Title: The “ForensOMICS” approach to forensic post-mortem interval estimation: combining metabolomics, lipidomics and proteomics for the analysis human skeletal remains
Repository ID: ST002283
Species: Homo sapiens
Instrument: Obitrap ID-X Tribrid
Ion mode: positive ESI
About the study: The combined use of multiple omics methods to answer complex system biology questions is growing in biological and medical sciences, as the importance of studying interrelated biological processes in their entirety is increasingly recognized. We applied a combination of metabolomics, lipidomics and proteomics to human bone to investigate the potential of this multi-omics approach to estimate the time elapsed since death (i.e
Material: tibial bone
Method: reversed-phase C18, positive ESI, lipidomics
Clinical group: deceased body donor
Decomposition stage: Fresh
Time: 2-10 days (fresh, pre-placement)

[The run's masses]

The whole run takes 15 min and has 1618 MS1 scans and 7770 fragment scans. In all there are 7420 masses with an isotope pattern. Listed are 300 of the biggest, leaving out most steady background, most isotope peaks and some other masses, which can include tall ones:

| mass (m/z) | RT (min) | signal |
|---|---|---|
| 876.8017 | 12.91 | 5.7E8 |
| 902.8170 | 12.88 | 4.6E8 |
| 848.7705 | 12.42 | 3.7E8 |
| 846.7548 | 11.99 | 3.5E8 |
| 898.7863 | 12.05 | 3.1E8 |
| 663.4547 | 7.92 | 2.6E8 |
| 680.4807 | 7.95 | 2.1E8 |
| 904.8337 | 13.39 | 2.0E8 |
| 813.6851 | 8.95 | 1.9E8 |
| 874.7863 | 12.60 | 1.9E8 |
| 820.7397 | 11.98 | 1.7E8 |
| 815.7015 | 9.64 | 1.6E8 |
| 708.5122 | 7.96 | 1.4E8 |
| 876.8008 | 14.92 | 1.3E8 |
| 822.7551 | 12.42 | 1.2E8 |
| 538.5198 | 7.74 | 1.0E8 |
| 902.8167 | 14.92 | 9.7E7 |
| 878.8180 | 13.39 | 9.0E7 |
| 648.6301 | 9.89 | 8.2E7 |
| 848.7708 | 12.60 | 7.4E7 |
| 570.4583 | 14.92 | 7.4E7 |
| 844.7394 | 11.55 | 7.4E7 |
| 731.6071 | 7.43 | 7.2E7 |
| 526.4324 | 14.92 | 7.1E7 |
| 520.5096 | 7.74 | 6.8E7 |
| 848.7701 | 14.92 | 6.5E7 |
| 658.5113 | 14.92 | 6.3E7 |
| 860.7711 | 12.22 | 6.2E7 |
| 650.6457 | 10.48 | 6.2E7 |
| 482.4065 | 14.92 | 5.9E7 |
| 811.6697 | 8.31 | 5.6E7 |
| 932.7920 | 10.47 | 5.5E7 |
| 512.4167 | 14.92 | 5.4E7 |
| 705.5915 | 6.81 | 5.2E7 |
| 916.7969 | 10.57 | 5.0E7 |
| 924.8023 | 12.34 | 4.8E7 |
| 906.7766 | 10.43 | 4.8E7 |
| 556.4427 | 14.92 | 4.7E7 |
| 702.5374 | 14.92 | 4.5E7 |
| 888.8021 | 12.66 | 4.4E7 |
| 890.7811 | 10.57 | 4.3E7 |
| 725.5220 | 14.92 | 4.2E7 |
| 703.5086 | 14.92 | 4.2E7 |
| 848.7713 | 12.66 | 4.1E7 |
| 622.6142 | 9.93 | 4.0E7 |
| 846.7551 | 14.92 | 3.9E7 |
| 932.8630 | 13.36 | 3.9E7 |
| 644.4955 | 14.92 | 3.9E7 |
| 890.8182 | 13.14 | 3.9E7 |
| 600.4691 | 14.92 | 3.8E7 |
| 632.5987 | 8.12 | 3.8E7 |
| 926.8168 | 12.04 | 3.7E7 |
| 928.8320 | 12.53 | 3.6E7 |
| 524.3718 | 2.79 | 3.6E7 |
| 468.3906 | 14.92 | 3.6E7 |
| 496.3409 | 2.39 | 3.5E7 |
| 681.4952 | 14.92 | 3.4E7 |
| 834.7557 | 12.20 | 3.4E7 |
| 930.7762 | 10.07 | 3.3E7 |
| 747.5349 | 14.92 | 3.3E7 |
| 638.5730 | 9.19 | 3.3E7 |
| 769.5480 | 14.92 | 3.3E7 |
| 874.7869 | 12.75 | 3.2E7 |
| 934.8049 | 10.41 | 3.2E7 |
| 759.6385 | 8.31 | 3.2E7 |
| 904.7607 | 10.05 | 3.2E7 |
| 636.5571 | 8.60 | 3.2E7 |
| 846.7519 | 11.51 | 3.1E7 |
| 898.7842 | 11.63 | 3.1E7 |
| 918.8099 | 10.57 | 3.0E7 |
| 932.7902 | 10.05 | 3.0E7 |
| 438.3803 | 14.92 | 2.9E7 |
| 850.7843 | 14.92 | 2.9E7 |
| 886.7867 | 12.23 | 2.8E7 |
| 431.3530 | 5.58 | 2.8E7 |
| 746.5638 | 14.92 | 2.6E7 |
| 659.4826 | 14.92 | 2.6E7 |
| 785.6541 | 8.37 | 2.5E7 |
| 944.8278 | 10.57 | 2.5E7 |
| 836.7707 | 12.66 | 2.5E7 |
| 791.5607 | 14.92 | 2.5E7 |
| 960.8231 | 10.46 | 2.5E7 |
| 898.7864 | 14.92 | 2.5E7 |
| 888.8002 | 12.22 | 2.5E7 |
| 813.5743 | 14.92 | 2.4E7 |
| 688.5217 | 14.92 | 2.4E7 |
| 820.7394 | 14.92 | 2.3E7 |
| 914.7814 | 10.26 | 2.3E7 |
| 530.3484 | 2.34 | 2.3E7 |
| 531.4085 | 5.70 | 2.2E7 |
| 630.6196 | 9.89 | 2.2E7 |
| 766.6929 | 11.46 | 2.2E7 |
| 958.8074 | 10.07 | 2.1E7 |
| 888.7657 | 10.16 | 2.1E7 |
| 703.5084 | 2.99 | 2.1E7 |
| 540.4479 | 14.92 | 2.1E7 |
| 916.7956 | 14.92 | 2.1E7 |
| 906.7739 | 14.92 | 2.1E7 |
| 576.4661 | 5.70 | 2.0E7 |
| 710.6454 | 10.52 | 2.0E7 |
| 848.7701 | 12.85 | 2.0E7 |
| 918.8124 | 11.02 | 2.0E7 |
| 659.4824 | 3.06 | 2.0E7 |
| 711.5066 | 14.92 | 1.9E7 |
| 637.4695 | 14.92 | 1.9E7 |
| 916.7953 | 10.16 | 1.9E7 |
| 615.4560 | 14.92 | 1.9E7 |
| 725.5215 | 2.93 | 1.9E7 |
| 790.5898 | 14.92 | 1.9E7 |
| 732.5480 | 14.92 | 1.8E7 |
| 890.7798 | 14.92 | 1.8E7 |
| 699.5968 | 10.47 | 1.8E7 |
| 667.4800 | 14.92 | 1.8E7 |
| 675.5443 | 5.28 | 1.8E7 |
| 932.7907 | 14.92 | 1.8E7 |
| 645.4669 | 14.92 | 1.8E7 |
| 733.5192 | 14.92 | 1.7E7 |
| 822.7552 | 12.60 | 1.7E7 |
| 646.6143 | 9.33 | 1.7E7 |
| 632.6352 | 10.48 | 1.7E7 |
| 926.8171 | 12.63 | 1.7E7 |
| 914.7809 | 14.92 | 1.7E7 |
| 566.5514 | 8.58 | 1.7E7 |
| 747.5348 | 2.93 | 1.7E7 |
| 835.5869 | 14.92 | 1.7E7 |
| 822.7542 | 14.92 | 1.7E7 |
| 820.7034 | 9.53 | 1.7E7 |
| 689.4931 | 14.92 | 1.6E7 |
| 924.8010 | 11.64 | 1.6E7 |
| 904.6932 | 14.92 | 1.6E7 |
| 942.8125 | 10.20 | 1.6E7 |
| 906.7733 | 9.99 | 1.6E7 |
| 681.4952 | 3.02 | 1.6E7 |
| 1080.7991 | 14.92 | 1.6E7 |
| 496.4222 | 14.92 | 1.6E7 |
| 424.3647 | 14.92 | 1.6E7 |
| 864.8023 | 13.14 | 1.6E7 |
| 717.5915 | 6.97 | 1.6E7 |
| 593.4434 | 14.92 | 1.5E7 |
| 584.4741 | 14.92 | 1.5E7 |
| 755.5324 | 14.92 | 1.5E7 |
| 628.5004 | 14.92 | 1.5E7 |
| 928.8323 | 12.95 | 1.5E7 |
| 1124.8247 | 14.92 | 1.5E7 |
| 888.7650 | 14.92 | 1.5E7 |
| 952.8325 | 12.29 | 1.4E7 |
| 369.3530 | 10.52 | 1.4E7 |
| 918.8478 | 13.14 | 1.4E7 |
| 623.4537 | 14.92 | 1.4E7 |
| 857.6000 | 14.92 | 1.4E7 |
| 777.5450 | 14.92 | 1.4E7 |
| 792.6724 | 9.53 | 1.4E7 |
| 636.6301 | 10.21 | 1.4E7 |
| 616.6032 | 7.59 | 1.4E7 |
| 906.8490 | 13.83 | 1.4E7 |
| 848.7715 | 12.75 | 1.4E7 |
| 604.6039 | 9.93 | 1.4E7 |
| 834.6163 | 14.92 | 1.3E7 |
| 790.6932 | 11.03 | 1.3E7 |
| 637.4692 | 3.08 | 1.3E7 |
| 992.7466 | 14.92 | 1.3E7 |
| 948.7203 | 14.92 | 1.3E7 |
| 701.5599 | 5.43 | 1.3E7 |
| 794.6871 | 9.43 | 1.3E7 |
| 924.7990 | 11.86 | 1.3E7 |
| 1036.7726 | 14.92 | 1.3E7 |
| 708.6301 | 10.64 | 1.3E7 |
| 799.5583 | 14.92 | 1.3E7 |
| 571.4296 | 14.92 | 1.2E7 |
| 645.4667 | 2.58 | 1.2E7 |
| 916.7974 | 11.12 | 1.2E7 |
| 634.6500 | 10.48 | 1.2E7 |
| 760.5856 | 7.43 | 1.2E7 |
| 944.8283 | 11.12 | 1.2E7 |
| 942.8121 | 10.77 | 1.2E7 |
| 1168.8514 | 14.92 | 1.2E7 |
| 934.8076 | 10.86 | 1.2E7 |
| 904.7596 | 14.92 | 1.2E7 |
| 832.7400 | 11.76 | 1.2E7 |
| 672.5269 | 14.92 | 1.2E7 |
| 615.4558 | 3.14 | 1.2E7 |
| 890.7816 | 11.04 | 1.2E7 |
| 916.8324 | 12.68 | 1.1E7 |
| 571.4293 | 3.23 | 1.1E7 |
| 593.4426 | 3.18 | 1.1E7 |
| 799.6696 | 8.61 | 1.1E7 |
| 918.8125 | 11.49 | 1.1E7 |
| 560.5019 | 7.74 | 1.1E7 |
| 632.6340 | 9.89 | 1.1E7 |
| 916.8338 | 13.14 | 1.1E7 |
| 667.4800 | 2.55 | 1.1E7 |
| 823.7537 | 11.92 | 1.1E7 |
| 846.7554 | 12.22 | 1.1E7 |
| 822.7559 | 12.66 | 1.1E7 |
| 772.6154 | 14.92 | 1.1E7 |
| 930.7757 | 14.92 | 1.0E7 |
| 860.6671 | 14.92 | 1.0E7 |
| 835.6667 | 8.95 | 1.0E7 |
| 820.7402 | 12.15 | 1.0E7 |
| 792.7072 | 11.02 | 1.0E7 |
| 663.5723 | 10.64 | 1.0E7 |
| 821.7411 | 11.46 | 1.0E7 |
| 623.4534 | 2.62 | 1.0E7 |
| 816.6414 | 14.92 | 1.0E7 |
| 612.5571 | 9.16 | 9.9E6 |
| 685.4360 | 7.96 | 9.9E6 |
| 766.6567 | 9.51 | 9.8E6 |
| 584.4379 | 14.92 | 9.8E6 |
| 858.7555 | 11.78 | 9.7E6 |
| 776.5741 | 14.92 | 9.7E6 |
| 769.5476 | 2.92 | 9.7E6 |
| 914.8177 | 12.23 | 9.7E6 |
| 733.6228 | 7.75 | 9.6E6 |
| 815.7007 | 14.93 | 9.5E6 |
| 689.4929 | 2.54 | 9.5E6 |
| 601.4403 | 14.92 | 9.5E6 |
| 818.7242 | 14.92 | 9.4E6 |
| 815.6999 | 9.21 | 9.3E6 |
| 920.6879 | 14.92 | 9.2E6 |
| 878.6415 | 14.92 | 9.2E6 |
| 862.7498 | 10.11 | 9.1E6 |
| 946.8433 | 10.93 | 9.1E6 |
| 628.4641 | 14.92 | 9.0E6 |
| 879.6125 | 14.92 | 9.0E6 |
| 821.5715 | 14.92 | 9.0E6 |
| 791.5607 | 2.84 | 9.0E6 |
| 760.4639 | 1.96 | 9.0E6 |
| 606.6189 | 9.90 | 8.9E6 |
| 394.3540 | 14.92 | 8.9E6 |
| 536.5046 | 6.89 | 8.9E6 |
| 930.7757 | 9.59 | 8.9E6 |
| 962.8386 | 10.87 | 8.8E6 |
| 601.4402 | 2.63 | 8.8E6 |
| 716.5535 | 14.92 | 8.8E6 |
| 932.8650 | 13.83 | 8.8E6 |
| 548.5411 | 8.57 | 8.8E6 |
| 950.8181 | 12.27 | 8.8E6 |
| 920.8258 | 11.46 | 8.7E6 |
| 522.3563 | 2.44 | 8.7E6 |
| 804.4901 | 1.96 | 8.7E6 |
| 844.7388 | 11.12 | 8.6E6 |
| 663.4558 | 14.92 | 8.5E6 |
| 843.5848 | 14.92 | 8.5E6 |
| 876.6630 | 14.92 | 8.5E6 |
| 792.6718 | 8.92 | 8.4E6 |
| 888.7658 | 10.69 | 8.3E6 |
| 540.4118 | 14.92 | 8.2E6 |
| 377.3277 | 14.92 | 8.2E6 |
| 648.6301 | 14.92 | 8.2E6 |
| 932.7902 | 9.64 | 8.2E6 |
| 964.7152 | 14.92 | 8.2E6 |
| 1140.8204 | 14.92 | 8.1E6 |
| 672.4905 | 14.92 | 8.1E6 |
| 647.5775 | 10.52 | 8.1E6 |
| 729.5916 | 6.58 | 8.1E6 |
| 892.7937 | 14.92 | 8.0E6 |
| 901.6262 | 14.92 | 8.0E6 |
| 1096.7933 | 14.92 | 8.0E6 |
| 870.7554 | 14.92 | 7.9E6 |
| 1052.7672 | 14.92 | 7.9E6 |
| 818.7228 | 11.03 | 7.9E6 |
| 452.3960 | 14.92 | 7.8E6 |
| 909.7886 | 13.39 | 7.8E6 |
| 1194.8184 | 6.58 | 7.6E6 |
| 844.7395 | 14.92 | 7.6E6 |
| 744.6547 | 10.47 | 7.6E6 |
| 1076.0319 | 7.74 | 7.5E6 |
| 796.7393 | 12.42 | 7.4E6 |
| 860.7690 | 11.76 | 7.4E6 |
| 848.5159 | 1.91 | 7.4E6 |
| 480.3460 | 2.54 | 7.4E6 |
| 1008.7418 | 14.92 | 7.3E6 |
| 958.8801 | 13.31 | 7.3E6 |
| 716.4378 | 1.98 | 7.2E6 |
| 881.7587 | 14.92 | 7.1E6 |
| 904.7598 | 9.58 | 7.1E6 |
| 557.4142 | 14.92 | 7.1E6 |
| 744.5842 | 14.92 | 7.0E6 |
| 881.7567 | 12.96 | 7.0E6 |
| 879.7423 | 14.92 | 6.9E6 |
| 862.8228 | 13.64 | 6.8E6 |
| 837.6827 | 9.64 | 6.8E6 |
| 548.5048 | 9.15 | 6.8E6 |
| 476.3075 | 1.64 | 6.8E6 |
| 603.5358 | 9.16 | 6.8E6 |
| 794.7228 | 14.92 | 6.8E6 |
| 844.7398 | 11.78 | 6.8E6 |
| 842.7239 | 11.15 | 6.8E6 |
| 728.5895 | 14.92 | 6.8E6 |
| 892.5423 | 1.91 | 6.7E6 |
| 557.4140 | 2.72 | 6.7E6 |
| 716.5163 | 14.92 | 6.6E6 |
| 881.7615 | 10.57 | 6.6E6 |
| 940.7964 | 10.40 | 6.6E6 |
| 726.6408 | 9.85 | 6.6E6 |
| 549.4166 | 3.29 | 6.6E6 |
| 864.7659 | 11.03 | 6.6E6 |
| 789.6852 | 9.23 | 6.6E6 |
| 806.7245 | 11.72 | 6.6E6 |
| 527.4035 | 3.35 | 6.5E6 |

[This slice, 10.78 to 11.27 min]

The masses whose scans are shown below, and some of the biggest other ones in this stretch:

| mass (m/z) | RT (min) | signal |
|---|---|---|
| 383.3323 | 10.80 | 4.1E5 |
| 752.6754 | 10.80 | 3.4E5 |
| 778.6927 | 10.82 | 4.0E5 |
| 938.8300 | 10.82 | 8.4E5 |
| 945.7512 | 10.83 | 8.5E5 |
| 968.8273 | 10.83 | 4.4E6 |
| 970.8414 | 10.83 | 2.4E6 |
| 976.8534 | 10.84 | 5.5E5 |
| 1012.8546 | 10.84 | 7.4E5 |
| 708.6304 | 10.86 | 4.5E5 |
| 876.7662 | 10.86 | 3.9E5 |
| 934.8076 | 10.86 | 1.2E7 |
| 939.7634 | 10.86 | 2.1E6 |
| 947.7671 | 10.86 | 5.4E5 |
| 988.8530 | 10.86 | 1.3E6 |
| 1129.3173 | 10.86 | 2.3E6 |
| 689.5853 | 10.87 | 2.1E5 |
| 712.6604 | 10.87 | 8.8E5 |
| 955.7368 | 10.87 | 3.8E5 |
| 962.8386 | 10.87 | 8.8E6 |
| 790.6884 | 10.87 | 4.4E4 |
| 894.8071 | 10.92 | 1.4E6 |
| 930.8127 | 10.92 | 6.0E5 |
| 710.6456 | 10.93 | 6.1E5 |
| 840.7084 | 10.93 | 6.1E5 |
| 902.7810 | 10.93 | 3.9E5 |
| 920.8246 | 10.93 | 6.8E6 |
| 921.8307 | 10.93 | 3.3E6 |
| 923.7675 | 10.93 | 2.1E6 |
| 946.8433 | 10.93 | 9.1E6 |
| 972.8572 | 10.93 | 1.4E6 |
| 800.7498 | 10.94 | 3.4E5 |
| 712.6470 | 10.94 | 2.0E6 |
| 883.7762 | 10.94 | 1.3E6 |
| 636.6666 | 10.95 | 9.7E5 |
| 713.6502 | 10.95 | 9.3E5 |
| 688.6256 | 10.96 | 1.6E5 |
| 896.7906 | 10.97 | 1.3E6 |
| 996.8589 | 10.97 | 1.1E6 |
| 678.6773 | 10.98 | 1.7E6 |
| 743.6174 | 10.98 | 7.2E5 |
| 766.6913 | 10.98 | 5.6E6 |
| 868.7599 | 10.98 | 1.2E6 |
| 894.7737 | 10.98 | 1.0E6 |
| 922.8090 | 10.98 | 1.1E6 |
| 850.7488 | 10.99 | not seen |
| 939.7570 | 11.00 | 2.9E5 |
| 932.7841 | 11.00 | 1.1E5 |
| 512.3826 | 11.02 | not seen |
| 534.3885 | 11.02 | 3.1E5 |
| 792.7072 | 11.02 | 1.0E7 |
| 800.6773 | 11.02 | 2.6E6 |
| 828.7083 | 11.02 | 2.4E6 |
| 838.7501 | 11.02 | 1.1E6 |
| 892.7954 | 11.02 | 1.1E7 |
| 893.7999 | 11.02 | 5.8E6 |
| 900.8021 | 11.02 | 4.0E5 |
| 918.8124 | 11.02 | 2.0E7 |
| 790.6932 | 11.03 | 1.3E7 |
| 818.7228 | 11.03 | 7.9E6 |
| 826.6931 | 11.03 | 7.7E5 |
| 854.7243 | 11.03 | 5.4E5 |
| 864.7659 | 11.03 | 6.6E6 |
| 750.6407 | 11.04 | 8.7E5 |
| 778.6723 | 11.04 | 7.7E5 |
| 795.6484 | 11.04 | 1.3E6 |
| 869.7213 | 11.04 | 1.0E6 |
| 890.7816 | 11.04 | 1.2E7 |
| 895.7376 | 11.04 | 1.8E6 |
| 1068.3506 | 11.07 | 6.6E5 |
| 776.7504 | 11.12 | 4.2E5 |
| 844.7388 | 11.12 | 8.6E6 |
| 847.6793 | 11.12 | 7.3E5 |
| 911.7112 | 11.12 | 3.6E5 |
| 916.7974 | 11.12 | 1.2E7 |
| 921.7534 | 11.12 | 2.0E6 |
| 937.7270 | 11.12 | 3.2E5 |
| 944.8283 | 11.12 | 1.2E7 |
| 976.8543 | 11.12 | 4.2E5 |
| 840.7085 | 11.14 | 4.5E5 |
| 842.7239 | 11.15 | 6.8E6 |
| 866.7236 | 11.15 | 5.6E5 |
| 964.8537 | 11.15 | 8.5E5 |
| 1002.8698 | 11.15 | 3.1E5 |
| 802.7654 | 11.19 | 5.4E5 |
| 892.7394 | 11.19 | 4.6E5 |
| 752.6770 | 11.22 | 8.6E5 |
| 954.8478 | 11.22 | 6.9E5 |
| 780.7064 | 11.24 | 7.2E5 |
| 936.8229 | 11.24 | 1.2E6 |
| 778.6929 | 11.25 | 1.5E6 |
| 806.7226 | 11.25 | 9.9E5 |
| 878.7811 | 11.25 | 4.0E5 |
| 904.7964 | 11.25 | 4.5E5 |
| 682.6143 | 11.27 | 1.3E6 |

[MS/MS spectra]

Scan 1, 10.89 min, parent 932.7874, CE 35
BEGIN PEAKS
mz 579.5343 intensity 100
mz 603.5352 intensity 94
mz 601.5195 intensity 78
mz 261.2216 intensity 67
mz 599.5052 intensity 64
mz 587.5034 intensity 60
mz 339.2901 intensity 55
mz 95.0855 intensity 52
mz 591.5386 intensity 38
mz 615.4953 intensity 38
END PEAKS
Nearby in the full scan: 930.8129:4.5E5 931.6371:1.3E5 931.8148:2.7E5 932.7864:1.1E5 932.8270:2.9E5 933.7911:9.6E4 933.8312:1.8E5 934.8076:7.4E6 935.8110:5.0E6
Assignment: By mass alone: 95.0855 C7H11+. No confident formula. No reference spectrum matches. The spectrum may be mixed.

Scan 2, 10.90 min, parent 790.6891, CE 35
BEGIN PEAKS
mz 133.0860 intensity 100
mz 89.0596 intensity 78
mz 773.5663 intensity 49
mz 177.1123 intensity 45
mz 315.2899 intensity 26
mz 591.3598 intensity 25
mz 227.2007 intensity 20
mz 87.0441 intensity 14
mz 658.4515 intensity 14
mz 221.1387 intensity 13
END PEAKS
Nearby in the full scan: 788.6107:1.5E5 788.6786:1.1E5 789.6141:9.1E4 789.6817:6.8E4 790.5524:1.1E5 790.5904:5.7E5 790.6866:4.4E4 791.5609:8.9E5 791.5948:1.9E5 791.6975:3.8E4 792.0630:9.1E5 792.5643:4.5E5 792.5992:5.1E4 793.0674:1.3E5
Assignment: Ion formula probably C49H92NO6+. The spectrum may be mixed.
Peaks: 315.2899 C19H39O3+ | 227.2007 C14H27O2+ | 87.0441 C4H7O2+

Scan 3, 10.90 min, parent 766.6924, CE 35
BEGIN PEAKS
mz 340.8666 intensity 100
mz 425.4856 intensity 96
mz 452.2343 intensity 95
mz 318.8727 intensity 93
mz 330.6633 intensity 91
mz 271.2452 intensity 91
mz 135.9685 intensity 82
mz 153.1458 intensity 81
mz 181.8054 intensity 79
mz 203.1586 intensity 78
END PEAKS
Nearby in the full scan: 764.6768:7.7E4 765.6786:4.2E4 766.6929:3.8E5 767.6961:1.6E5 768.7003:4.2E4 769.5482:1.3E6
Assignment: Ion formula probably C47H92NO6+. This scan alone may not settle the call. Some main peaks are unassigned, so the spectrum may be mixed.

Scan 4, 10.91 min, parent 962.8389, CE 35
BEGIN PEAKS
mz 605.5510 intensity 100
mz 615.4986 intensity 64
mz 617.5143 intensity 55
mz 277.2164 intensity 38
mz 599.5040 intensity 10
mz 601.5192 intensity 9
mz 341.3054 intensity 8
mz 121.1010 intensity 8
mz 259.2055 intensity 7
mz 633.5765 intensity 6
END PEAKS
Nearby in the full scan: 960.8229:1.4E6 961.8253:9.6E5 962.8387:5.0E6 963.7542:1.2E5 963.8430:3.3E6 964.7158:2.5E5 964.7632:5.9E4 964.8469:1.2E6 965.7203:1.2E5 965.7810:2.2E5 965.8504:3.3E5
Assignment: Ion formula probably C59H112NO8+.
Peaks: 617.5143 C39H69O5+ | 605.5510 C39H73O4+ | 601.5192 C39H69O4+ | 341.3054 C21H41O3+ | 277.2164 C18H29O2+ | 259.2055 C18H27O+ | 121.1010 C9H13+

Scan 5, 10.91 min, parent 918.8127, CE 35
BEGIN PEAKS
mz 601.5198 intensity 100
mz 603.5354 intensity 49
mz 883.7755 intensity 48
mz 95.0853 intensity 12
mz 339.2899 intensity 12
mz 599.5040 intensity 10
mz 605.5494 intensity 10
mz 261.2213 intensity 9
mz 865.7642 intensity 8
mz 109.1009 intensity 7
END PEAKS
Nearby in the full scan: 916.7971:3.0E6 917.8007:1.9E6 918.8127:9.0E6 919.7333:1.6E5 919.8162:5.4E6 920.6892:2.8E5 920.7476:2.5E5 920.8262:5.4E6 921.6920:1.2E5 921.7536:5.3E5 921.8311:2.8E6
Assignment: C57H108NO7+; most likely C57H104O7 as [M+NH4]+. No structure assigned. Confidence 0.95. Class: Glycerolipids.
Peaks: 883.7755 C57H103O6+ | 865.7642 C57H101O5+ | 605.5494 C39H73O4+ | 603.5354 C39H71O4+ | 601.5198 C39H69O4+ | 339.2899 C21H39O3+ | 261.2213 C18H29O+ | 109.1009 C8H13+ | 95.0853 C7H11+

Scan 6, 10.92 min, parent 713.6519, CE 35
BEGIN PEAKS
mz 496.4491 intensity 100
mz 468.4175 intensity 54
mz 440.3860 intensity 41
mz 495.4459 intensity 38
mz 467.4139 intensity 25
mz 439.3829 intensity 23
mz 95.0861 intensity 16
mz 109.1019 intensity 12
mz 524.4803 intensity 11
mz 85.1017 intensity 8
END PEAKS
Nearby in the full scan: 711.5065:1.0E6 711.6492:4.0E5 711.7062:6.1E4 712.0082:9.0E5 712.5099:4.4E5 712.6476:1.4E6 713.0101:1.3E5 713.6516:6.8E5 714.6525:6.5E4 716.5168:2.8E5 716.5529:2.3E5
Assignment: By mass alone: 95.0861 C7H11+, 85.1017 C6H13+. No confident formula. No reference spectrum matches.

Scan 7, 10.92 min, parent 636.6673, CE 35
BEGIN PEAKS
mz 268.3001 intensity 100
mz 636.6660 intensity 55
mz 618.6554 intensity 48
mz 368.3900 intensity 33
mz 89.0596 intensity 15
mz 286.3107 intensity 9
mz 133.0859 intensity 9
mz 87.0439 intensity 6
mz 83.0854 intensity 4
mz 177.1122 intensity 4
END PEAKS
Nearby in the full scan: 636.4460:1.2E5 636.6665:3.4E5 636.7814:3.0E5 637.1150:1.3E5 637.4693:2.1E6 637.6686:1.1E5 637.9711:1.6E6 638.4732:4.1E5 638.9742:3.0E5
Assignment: C42H86NO2+; most likely C42H85NO2 as [M+H]+. No structure assigned. Confidence 0.72. The spectrum may be mixed.
Peaks: 636.6660 C42H86NO2+ precursor | 618.6554 C42H84NO+ | 368.3900 C24H50NO+ | 286.3107 C18H40NO+ | 268.3001 C18H38N+ | 87.0439 C4H7O2+

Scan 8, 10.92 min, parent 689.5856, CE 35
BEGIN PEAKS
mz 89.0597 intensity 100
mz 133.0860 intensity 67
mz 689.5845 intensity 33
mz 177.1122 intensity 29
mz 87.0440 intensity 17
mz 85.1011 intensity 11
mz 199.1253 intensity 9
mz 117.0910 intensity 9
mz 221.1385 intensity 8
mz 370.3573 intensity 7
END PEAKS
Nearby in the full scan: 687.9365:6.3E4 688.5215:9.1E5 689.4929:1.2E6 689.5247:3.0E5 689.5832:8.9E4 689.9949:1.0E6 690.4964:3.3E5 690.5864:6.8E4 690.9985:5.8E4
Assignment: By mass alone: 117.0910 C6H13O2+, 89.0597 C4H9O2+, 87.0440 C4H7O2+, 85.1011 C6H13+. No confident formula. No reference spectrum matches. The spectrum may be mixed.

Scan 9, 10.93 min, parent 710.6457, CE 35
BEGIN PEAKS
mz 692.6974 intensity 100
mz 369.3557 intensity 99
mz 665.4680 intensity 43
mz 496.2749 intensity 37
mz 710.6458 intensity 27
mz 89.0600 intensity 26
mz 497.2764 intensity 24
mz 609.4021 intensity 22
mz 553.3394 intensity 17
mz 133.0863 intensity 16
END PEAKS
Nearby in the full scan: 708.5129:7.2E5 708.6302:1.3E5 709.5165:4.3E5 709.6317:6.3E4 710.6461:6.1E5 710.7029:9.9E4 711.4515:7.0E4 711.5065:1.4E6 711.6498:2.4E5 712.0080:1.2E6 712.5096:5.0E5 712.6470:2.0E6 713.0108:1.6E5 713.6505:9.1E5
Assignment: By mass alone: 89.0600 C4H9O2+. No confident formula. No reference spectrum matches.

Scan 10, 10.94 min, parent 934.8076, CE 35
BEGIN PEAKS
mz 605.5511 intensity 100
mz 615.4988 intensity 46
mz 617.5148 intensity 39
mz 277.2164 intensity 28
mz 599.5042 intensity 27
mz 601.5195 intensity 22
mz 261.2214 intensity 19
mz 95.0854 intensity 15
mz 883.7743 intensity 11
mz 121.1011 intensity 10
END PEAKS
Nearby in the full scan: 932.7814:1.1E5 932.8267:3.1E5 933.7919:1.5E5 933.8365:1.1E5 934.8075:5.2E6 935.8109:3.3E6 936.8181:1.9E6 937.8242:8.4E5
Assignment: Ion formula probably C57H108NO8+.
Peaks: 617.5148 C39H69O5+ | 605.5511 C39H73O4+ | 601.5195 C39H69O4+ | 277.2164 C18H29O2+ | 261.2214 C18H29O+ | 121.1011 C9H13+ | 95.0854 C7H11+

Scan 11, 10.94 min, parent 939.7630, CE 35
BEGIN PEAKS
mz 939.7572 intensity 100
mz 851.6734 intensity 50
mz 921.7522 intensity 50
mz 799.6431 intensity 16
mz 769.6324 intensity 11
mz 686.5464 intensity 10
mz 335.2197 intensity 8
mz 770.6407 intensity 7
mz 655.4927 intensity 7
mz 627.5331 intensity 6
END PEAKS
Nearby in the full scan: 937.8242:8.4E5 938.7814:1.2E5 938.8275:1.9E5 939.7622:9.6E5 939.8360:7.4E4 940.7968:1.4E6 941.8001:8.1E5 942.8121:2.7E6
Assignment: Comes out with scan 10, and together they fit one molecule, C57H104O8, as [M+NH4]+ there and [M+Na]+ here. The ion is then C57H104NaO8+.
Peaks: 939.7572 C57H104NaO8+ precursor | 921.7522 C57H102NaO7+ | 851.6734 C52H92NaO7+ | 655.4927 C39H68NaO6+ | 335.2197 C18H32NaO4+

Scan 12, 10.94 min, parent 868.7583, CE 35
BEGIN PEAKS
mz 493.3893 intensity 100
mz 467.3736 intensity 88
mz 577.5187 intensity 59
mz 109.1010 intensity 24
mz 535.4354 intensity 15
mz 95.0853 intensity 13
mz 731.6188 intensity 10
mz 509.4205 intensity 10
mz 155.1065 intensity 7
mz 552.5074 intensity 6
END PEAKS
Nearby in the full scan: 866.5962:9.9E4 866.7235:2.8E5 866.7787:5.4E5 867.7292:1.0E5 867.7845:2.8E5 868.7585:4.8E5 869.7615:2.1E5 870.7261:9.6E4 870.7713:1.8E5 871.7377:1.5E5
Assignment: By mass alone: 155.1065 C9H15O2+, 109.1010 C8H13+, 95.0853 C7H11+. No confident formula. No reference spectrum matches.

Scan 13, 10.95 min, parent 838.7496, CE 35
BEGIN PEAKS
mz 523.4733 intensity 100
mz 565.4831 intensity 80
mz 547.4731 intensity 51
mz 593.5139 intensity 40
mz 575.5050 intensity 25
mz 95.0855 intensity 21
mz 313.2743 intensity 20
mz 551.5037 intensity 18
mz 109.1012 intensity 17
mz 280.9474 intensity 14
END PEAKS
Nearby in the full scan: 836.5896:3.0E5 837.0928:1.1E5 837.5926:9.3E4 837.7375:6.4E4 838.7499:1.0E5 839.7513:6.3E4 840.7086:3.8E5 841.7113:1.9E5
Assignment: Ion formula probably C51H100NO7+.
Peaks: 593.5139 C37H69O5+ | 565.4831 C35H65O5+ | 551.5037 C35H67O4+ | 523.4733 C33H63O4+ | 313.2743 C19H37O3+ | 109.1012 C8H13+ | 95.0855 C7H11+

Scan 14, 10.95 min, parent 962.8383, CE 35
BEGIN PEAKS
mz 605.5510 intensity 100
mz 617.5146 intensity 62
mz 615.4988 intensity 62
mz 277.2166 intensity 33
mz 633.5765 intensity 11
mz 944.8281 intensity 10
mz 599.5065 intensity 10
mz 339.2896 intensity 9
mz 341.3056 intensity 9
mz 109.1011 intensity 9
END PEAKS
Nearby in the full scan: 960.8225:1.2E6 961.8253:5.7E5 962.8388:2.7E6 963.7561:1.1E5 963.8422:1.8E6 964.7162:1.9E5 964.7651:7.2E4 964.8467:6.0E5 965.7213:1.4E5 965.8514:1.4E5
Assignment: Ion formula probably C59H112NO8+.
Peaks: 944.8281 C59H110NO7+ | 617.5146 C39H69O5+ | 605.5510 C39H73O4+ | 341.3056 C21H41O3+ | 339.2896 C21H39O3+ | 277.2166 C18H29O2+ | 109.1011 C8H13+

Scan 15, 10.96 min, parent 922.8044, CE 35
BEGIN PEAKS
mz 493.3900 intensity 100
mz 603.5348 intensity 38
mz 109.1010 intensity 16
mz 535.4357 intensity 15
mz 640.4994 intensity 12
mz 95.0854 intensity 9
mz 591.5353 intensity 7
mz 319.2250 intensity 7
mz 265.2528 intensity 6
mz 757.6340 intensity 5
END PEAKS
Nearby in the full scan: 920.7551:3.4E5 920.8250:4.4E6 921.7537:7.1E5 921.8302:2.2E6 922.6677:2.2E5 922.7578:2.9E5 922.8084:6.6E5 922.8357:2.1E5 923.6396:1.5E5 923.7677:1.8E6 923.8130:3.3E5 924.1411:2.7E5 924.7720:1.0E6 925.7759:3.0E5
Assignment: By mass alone: 109.1010 C8H13+, 95.0854 C7H11+. No confident formula. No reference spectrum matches. The spectrum may be mixed.

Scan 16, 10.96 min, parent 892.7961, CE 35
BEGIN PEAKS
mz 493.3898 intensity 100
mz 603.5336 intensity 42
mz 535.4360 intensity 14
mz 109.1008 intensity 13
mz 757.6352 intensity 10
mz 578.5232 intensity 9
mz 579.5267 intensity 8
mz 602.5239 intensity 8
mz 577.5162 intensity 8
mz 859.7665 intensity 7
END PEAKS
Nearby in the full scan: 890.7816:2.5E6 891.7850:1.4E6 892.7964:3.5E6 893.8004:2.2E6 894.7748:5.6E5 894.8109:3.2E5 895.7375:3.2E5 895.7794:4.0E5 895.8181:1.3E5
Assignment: Ion formula probably C55H106NO7+. Confidence 0.60.
Peaks: 603.5336 C39H71O4+ | 535.4360 C33H59O5+ | 493.3898 C30H53O5+ | 109.1008 C8H13+

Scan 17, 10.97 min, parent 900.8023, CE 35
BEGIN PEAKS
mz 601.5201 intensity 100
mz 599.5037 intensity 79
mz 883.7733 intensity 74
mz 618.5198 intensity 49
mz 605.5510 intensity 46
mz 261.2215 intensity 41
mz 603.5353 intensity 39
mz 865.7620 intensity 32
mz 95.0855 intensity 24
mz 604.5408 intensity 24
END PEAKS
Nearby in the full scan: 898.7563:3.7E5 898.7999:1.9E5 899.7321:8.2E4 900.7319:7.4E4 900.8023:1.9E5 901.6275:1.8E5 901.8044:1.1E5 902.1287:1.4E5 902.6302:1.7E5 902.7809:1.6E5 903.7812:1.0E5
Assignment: [M+NH4]+ of TG 54:4, C57H102O6 (rule-based lipid annotation).
Peaks: 883.7733 C57H103O6+ | 865.7620 C57H101O5+ | 618.5198 C39H70O5+• | 605.5510 C39H73O4+ | 604.5408 C39H72O4+• | 603.5353 C39H71O4+ | 601.5201 C39H69O4+ | 599.5037 C39H67O4+ | 261.2215 C18H29O+ | 95.0855 C7H11+

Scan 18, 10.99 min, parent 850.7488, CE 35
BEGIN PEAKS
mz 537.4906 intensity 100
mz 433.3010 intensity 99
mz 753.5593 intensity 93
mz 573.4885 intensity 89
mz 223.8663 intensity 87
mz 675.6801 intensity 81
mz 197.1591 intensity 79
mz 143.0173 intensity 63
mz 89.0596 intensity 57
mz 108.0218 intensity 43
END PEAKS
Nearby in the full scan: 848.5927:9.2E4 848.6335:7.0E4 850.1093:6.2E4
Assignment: Ion formula probably C52H100NO7+. This scan alone may not settle the call.

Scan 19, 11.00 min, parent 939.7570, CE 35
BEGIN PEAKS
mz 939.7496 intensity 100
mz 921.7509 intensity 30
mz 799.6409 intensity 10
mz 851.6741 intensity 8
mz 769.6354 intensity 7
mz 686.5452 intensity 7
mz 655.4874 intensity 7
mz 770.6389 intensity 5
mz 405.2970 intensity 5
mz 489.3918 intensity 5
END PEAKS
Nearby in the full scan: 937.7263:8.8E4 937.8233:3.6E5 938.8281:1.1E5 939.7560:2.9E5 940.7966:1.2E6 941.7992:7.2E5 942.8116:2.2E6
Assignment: No confident formula. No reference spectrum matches.

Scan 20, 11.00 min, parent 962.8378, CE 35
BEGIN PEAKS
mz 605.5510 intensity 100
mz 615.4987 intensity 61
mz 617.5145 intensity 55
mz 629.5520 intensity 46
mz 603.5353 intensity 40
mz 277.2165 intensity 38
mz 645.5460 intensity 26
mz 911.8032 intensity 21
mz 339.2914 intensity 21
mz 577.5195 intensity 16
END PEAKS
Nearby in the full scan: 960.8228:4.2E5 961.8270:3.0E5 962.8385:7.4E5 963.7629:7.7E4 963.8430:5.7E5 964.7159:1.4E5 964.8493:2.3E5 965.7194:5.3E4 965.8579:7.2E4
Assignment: Ion formula probably C59H112NO8+. Confidence 0.86. Class: Glycerolipids.
Peaks: 645.5460 C41H73O5+ | 629.5520 C41H73O4+ | 617.5145 C39H69O5+ | 605.5510 C39H73O4+ | 603.5353 C39H71O4+ | 577.5195 C37H69O4+ | 339.2914 C24H37N+• | 277.2165 C18H29O2+

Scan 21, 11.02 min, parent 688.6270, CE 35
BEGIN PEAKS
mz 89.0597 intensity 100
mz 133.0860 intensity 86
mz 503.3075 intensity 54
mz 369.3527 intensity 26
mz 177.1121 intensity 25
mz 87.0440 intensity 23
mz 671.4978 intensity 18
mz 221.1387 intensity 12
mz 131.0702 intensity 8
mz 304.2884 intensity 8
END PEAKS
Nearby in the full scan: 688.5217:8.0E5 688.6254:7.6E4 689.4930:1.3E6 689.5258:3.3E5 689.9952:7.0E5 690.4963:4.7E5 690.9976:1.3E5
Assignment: By mass alone: 131.0702 C6H11O3+, 89.0597 C4H9O2+, 87.0440 C4H7O2+. No confident formula. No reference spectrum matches. The spectrum may be mixed.

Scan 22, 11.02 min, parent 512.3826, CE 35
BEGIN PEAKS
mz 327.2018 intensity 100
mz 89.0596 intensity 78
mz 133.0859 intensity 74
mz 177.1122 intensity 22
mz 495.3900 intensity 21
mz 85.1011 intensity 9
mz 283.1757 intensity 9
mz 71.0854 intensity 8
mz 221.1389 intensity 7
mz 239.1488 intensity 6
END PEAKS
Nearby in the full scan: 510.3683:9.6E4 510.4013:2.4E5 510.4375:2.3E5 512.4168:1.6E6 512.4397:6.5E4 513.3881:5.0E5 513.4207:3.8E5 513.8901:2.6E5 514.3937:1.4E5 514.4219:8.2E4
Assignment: By mass alone: 89.0596 C4H9O2+, 85.1011 C6H13+, 71.0854 C5H11+. No confident formula. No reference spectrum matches.

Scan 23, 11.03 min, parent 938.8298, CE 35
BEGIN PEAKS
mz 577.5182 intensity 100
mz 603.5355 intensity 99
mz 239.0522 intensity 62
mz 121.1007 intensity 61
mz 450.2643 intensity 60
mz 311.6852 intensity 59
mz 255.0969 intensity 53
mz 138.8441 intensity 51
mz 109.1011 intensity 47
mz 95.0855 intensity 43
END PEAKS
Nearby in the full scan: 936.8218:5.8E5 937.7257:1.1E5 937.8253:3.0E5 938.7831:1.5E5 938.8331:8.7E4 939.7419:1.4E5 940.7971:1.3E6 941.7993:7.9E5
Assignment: Ion formula probably C57H110NO8+. The spectrum may be mixed.

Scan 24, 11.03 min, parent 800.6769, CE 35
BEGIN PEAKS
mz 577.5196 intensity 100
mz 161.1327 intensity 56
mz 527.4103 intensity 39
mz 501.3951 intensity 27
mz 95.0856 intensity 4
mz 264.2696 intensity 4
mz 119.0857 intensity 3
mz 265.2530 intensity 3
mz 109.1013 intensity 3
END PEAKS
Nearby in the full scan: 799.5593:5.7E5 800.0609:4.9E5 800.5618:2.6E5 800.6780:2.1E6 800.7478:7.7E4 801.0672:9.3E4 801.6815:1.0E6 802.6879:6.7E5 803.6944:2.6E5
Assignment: Ion formula probably C50H90NO6+.
Peaks: 577.5196 C37H69O4+ | 527.4103 C34H55O4+ | 501.3951 C32H53O4+ | 161.1327 C12H17+ | 95.0856 C7H11+

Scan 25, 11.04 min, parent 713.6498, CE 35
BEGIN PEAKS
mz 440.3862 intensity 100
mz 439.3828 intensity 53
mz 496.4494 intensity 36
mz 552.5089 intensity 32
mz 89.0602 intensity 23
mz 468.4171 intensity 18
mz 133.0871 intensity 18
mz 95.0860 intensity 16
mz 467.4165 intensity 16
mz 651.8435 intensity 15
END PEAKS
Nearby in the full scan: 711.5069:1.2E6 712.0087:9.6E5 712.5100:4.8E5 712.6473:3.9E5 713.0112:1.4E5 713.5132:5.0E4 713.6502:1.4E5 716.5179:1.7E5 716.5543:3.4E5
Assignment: Ion formula probably C43H86NO6+. The selected precursor is its M+1 isotope peak. The spectrum may be mixed.

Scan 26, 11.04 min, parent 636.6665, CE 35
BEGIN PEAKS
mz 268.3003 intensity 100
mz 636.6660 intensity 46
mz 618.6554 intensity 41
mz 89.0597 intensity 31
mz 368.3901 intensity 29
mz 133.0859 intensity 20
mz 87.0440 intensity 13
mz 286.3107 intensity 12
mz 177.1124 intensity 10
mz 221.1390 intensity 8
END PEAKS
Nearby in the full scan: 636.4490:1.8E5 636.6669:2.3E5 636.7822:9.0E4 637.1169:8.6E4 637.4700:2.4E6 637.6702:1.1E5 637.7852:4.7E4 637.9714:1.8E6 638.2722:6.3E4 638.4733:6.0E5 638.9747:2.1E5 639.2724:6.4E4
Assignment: C42H86NO2+; most likely C42H85NO2 as [M+H]+. No structure assigned. Confidence 0.71. The spectrum may be mixed.
Peaks: 636.6660 C42H86NO2+ precursor | 618.6554 C42H84NO+ | 286.3107 C18H40NO+ | 268.3003 C18H38N+ | 87.0440 C4H7O2+

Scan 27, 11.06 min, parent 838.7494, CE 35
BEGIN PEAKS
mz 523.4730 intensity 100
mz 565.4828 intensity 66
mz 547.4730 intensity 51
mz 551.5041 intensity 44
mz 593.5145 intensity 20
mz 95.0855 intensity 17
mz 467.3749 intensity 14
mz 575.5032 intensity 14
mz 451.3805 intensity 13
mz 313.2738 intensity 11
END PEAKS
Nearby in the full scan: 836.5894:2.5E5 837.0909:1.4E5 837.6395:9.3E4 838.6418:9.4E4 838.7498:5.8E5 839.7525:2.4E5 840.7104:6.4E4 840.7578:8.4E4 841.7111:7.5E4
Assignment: Ion formula probably C51H100NO7+.
Peaks: 593.5145 C37H69O5+ | 565.4828 C35H65O5+ | 551.5041 C35H67O4+ | 523.4730 C33H63O4+ | 451.3805 C31H49NO+• | 313.2738 C19H37O3+ | 95.0855 C7H11+

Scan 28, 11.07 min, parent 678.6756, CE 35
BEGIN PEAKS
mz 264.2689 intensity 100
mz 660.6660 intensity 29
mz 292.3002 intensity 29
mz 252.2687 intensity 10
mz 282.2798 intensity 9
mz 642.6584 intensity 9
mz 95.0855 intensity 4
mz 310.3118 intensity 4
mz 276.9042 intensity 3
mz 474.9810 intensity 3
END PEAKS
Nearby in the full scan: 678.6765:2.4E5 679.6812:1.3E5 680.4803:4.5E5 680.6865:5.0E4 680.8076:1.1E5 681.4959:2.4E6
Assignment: Lipid: Cer 18:1;O2/26:0 (C44H87NO3, [M+H]+).
Peaks: 660.6660 C44H86NO2+ | 292.3002 C20H38N+ | 282.2798 C18H36NO+ | 264.2689 C18H34N+ | 252.2687 C17H34N+ | 95.0855 C7H11+

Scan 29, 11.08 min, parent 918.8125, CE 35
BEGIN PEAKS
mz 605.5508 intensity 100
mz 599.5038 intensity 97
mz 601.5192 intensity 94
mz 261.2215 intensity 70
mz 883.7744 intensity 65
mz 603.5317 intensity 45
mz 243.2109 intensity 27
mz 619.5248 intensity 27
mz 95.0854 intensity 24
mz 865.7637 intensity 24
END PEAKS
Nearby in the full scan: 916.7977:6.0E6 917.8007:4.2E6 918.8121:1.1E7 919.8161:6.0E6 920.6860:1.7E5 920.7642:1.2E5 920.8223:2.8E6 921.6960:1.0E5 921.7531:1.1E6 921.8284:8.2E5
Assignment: Ion formula probably C57H108NO7+.
Peaks: 883.7744 C57H103O6+ | 865.7637 C57H101O5+ | 605.5508 C39H73O4+ | 601.5192 C39H69O4+ | 261.2215 C18H29O+ | 243.2109 C18H27+ | 95.0854 C7H11+

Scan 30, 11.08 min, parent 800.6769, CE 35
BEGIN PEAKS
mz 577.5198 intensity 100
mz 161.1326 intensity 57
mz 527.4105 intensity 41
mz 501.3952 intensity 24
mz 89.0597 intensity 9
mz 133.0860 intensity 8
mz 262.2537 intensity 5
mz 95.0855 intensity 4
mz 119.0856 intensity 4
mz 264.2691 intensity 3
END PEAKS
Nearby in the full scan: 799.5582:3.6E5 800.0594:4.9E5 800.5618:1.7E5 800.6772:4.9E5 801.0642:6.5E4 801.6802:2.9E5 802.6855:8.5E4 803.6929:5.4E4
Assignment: Ion formula probably C50H90NO6+.
Peaks: 577.5198 C37H69O4+ | 527.4105 C34H55O4+ | 501.3952 C32H53O4+ | 262.2537 C18H32N+ | 161.1326 C12H17+ | 95.0855 C7H11+

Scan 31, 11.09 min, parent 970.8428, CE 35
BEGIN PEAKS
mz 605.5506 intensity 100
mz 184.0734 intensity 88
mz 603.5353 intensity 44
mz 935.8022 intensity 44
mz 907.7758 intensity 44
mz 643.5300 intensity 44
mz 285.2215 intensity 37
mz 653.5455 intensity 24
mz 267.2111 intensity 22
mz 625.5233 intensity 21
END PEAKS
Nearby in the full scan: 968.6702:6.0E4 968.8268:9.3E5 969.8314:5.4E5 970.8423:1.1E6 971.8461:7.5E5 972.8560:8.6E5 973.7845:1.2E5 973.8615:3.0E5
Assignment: Precursor loses H2O + NH3 to 935.8022. No confident formula. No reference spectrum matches.

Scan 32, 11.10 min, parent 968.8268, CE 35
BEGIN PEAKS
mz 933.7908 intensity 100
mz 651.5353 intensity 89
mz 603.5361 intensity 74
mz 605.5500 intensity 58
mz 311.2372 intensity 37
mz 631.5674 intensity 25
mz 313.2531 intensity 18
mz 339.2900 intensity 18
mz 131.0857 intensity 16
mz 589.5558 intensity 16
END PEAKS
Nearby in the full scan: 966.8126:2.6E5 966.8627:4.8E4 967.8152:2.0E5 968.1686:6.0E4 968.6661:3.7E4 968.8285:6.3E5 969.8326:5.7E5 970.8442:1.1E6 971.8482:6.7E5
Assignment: Ion formula probably C59H111NNaO7+. This ion alone may not settle the call. Confidence 0.84.
Peaks: 631.5674 C41H75O4+ | 603.5361 C39H71O4+ | 589.5558 C39H73O3+ | 339.2900 C21H39O3+ | 313.2531 C22H33O+ | 311.2372 C22H31O+ | 131.0857 C10H11+

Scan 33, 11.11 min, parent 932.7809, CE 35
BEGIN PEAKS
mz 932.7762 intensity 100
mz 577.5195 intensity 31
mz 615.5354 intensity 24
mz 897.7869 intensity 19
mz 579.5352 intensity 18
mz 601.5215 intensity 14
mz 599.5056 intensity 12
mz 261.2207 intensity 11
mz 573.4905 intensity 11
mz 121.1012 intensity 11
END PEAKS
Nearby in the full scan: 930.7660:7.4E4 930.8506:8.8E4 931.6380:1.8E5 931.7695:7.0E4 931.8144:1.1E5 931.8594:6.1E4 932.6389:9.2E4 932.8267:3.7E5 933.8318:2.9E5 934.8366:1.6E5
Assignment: By mass alone: 121.1012 C9H13+. No confident formula. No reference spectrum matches.

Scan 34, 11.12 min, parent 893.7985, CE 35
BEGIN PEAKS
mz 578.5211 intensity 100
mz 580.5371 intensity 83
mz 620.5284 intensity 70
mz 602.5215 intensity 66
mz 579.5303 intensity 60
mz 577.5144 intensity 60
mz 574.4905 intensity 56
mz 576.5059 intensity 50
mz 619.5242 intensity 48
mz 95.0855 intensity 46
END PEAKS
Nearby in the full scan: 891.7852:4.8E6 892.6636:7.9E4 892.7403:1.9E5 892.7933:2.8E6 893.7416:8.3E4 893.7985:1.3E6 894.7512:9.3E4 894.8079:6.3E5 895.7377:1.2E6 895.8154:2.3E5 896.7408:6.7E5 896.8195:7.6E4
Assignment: Ion formula probably C55H106NO7+. The selected precursor is its M+1 isotope peak.

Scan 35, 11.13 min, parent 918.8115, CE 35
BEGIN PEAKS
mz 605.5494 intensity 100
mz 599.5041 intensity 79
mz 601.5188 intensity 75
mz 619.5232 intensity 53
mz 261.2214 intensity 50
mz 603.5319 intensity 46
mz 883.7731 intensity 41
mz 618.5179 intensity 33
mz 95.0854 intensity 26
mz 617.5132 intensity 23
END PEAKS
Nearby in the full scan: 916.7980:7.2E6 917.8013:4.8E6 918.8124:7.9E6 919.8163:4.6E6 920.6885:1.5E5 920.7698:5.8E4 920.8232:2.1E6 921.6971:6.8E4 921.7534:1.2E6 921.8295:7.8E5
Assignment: Ion formula probably C57H108NO7+.
Peaks: 883.7731 C57H103O6+ | 617.5132 C39H69O5+ | 605.5494 C39H73O4+ | 601.5188 C39H69O4+ | 261.2214 C18H29O+ | 95.0854 C7H11+

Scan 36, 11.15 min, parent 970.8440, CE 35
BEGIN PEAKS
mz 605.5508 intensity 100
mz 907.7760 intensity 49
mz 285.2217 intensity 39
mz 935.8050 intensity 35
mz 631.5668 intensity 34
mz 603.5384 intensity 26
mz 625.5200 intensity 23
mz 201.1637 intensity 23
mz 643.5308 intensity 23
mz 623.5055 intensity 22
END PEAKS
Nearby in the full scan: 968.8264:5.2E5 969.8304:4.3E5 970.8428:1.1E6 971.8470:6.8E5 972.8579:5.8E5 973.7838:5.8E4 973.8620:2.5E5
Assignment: Precursor loses H2O + NH3 to 935.8050. No confident formula. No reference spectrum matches.

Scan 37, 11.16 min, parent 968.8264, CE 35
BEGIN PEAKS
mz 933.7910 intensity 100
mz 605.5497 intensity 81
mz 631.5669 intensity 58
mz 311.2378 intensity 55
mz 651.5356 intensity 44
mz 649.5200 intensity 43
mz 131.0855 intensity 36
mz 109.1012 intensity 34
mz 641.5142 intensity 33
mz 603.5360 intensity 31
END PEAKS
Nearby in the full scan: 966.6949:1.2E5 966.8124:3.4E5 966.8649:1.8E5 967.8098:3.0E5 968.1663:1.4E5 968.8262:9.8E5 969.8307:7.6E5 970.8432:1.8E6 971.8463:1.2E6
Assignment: Ion formula probably C59H111NNaO7+. This ion alone may not settle the call. Confidence 0.79.
Peaks: 631.5669 C41H75O4+ | 603.5360 C39H71O4+ | 311.2378 C22H31O+ | 131.0855 C10H11+ | 109.1012 C8H13+

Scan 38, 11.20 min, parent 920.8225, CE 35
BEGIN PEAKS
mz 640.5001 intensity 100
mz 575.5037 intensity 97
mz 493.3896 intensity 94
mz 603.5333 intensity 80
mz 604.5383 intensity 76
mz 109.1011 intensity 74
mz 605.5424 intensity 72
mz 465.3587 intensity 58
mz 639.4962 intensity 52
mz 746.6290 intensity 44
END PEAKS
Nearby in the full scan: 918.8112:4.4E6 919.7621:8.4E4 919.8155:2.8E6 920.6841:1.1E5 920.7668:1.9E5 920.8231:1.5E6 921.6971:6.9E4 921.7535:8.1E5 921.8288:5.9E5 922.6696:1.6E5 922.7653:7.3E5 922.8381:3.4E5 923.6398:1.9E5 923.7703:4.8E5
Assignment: By mass alone: 109.1011 C8H13+. No confident formula. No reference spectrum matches.

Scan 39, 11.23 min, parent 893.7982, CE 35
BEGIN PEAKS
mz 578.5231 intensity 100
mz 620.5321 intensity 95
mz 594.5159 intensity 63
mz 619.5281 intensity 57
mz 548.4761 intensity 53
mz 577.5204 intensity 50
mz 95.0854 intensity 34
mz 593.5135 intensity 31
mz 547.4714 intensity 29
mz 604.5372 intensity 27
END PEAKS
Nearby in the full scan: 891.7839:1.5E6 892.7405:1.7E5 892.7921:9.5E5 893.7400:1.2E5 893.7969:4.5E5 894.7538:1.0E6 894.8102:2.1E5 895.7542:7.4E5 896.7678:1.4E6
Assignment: Ion formula C55H106NO7+; adduct and structure open. The selected precursor is its M+1 isotope peak.

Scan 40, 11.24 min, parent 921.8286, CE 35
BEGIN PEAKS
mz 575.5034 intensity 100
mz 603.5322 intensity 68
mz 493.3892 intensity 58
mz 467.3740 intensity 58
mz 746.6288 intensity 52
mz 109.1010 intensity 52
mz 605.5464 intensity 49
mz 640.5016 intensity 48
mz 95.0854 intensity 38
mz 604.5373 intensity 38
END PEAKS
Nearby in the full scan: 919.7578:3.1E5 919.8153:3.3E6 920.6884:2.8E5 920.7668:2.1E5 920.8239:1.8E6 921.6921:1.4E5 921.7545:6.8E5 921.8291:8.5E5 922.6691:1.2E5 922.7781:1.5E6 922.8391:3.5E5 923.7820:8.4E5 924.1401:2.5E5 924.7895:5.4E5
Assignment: Ion formula probably C57H110NO7+. Confidence 0.86. Class: Glycerolipids. The selected precursor is its M+1 isotope peak.

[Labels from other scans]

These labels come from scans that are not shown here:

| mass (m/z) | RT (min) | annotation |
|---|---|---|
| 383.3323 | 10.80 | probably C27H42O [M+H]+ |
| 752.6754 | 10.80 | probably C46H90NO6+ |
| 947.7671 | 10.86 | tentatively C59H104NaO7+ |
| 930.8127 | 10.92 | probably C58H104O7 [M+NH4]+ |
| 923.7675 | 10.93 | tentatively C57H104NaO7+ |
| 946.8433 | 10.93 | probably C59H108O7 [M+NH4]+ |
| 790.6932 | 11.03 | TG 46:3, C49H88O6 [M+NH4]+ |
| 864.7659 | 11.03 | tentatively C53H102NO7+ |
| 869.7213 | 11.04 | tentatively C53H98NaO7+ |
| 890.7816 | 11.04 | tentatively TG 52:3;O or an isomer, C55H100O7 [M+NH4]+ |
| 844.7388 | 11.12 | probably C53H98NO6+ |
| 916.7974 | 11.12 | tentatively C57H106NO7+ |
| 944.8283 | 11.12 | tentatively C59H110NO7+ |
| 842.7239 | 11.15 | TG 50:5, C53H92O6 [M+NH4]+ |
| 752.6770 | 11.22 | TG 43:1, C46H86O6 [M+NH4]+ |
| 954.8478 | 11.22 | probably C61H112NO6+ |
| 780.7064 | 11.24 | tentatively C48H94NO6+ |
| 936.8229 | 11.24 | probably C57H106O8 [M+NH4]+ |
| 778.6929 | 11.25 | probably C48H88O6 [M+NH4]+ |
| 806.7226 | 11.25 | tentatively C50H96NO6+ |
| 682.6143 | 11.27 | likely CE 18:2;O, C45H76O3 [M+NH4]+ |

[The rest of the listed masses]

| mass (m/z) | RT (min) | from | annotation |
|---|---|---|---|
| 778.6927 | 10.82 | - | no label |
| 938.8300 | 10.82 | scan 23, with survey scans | probably an isotope peak of 936.8196 |
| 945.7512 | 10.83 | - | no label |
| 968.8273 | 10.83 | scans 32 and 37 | tentatively C59H111NNaO7+ |
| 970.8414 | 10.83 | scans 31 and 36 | no label |
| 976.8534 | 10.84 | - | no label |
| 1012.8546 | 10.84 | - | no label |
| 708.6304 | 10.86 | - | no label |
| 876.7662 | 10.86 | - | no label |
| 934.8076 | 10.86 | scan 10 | tentatively C57H108NO8+, which with 939.7634 and 955.7368 fits [M+NH4]+ of C57H104O8 |
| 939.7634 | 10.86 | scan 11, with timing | probably [M+Na]+ of the molecule that gives 934.8076 (tentatively C57H104O8) |
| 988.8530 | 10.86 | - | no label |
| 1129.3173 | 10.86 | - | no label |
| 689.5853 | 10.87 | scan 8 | no label |
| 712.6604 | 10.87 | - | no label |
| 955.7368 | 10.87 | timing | probably [M+K]+ of the molecule that gives 934.8076 (tentatively C57H104O8) |
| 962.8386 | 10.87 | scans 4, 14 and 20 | tentatively C59H112NO8+ |
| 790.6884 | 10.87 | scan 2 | tentatively C49H92NO6+ (the spectrum may be mixed) |
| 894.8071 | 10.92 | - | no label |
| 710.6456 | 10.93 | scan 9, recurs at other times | no label (perhaps background, or a peak's tail) |
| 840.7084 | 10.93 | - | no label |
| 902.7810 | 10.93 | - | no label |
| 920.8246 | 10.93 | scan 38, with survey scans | probably an isotope peak of 918.8124 |
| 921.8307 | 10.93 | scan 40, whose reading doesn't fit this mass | no label |
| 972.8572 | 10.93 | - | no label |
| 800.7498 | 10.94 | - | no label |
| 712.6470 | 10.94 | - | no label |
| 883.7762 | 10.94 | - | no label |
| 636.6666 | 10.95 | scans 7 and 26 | probably C42H85NO2 [M+H]+ (the spectrum may be mixed) |
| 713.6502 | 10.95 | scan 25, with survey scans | probably an isotope peak of 712.6470 |
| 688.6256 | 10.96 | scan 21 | no label |
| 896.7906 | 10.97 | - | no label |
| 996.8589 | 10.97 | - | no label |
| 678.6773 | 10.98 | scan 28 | Cer 18:1;O2/26:0, C44H87NO3 [M+H]+ |
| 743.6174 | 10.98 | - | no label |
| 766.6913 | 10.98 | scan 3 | tentatively C47H92NO6+ (the spectrum may be mixed) |
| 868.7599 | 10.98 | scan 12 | no label |
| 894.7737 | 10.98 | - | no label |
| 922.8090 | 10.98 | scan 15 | no label |
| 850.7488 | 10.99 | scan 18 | tentatively C52H100NO7+ (not in the survey scan, so doubtful) |
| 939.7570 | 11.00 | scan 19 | no label |
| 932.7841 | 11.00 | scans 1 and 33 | no label |
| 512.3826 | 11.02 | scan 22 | no label |
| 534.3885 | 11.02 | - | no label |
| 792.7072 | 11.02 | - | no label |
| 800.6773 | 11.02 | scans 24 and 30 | tentatively C50H90NO6+ |
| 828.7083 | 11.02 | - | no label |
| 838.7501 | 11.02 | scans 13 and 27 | tentatively C51H100NO7+ |
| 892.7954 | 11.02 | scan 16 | tentatively C55H106NO7+ |
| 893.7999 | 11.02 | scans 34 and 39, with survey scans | probably an isotope peak of 892.7954 |
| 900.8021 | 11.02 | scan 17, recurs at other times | TG 54:4, C57H102O6 [M+NH4]+ (perhaps background, or a peak's tail) |
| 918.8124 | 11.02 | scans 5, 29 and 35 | probably C57H104O7 [M+NH4]+ |
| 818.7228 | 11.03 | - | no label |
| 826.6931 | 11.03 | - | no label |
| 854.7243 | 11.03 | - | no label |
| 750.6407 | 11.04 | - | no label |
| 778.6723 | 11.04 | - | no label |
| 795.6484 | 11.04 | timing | probably [M+Na]+ of the molecule that gives 790.6932 (TG 46:3) |
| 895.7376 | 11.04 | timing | probably [M+Na]+ of the molecule that gives 890.7816 (tentatively TG 52:3;O or an isomer) |
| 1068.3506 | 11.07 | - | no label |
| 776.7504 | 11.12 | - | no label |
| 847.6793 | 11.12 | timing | probably [M+Na]+ of the molecule that gives 842.7239 (TG 50:5) |
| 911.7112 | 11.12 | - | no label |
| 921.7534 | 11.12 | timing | probably [M+Na]+ of the molecule that gives 916.7974 (tentatively C57H102O7) |
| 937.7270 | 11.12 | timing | probably [M+K]+ of the molecule that gives 916.7974 (tentatively C57H102O7) |
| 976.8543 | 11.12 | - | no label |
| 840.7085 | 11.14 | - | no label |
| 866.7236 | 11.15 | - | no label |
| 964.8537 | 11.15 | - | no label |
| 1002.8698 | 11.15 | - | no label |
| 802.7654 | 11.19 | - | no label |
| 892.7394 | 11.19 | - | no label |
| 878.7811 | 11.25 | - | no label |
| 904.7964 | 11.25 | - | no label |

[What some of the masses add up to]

- At 10.86 min, 3 masses probably come from one molecule, C57H104O8: 934.8076 [M+NH4]+, 939.7634 [M+Na]+ and 955.7368 [M+K]+.
- At 11.03 min, 2 masses probably come from one molecule, TG 46:3 (C49H88O6): 790.6932 [M+NH4]+ and 795.6484 [M+Na]+.
- At 11.04 min, 2 masses probably come from one molecule, tentatively TG 52:3;O or an isomer (C55H100O7): 890.7816 [M+NH4]+ and 895.7376 [M+Na]+.
- At 11.12 min, 3 masses probably come from one molecule, C57H102O7: 916.7974 [M+NH4]+, 921.7534 [M+Na]+ and 937.7270 [M+K]+.
- At 11.15 min, 2 masses probably come from one molecule, TG 50:5 (C53H92O6): 842.7239 [M+NH4]+ and 847.6793 [M+Na]+.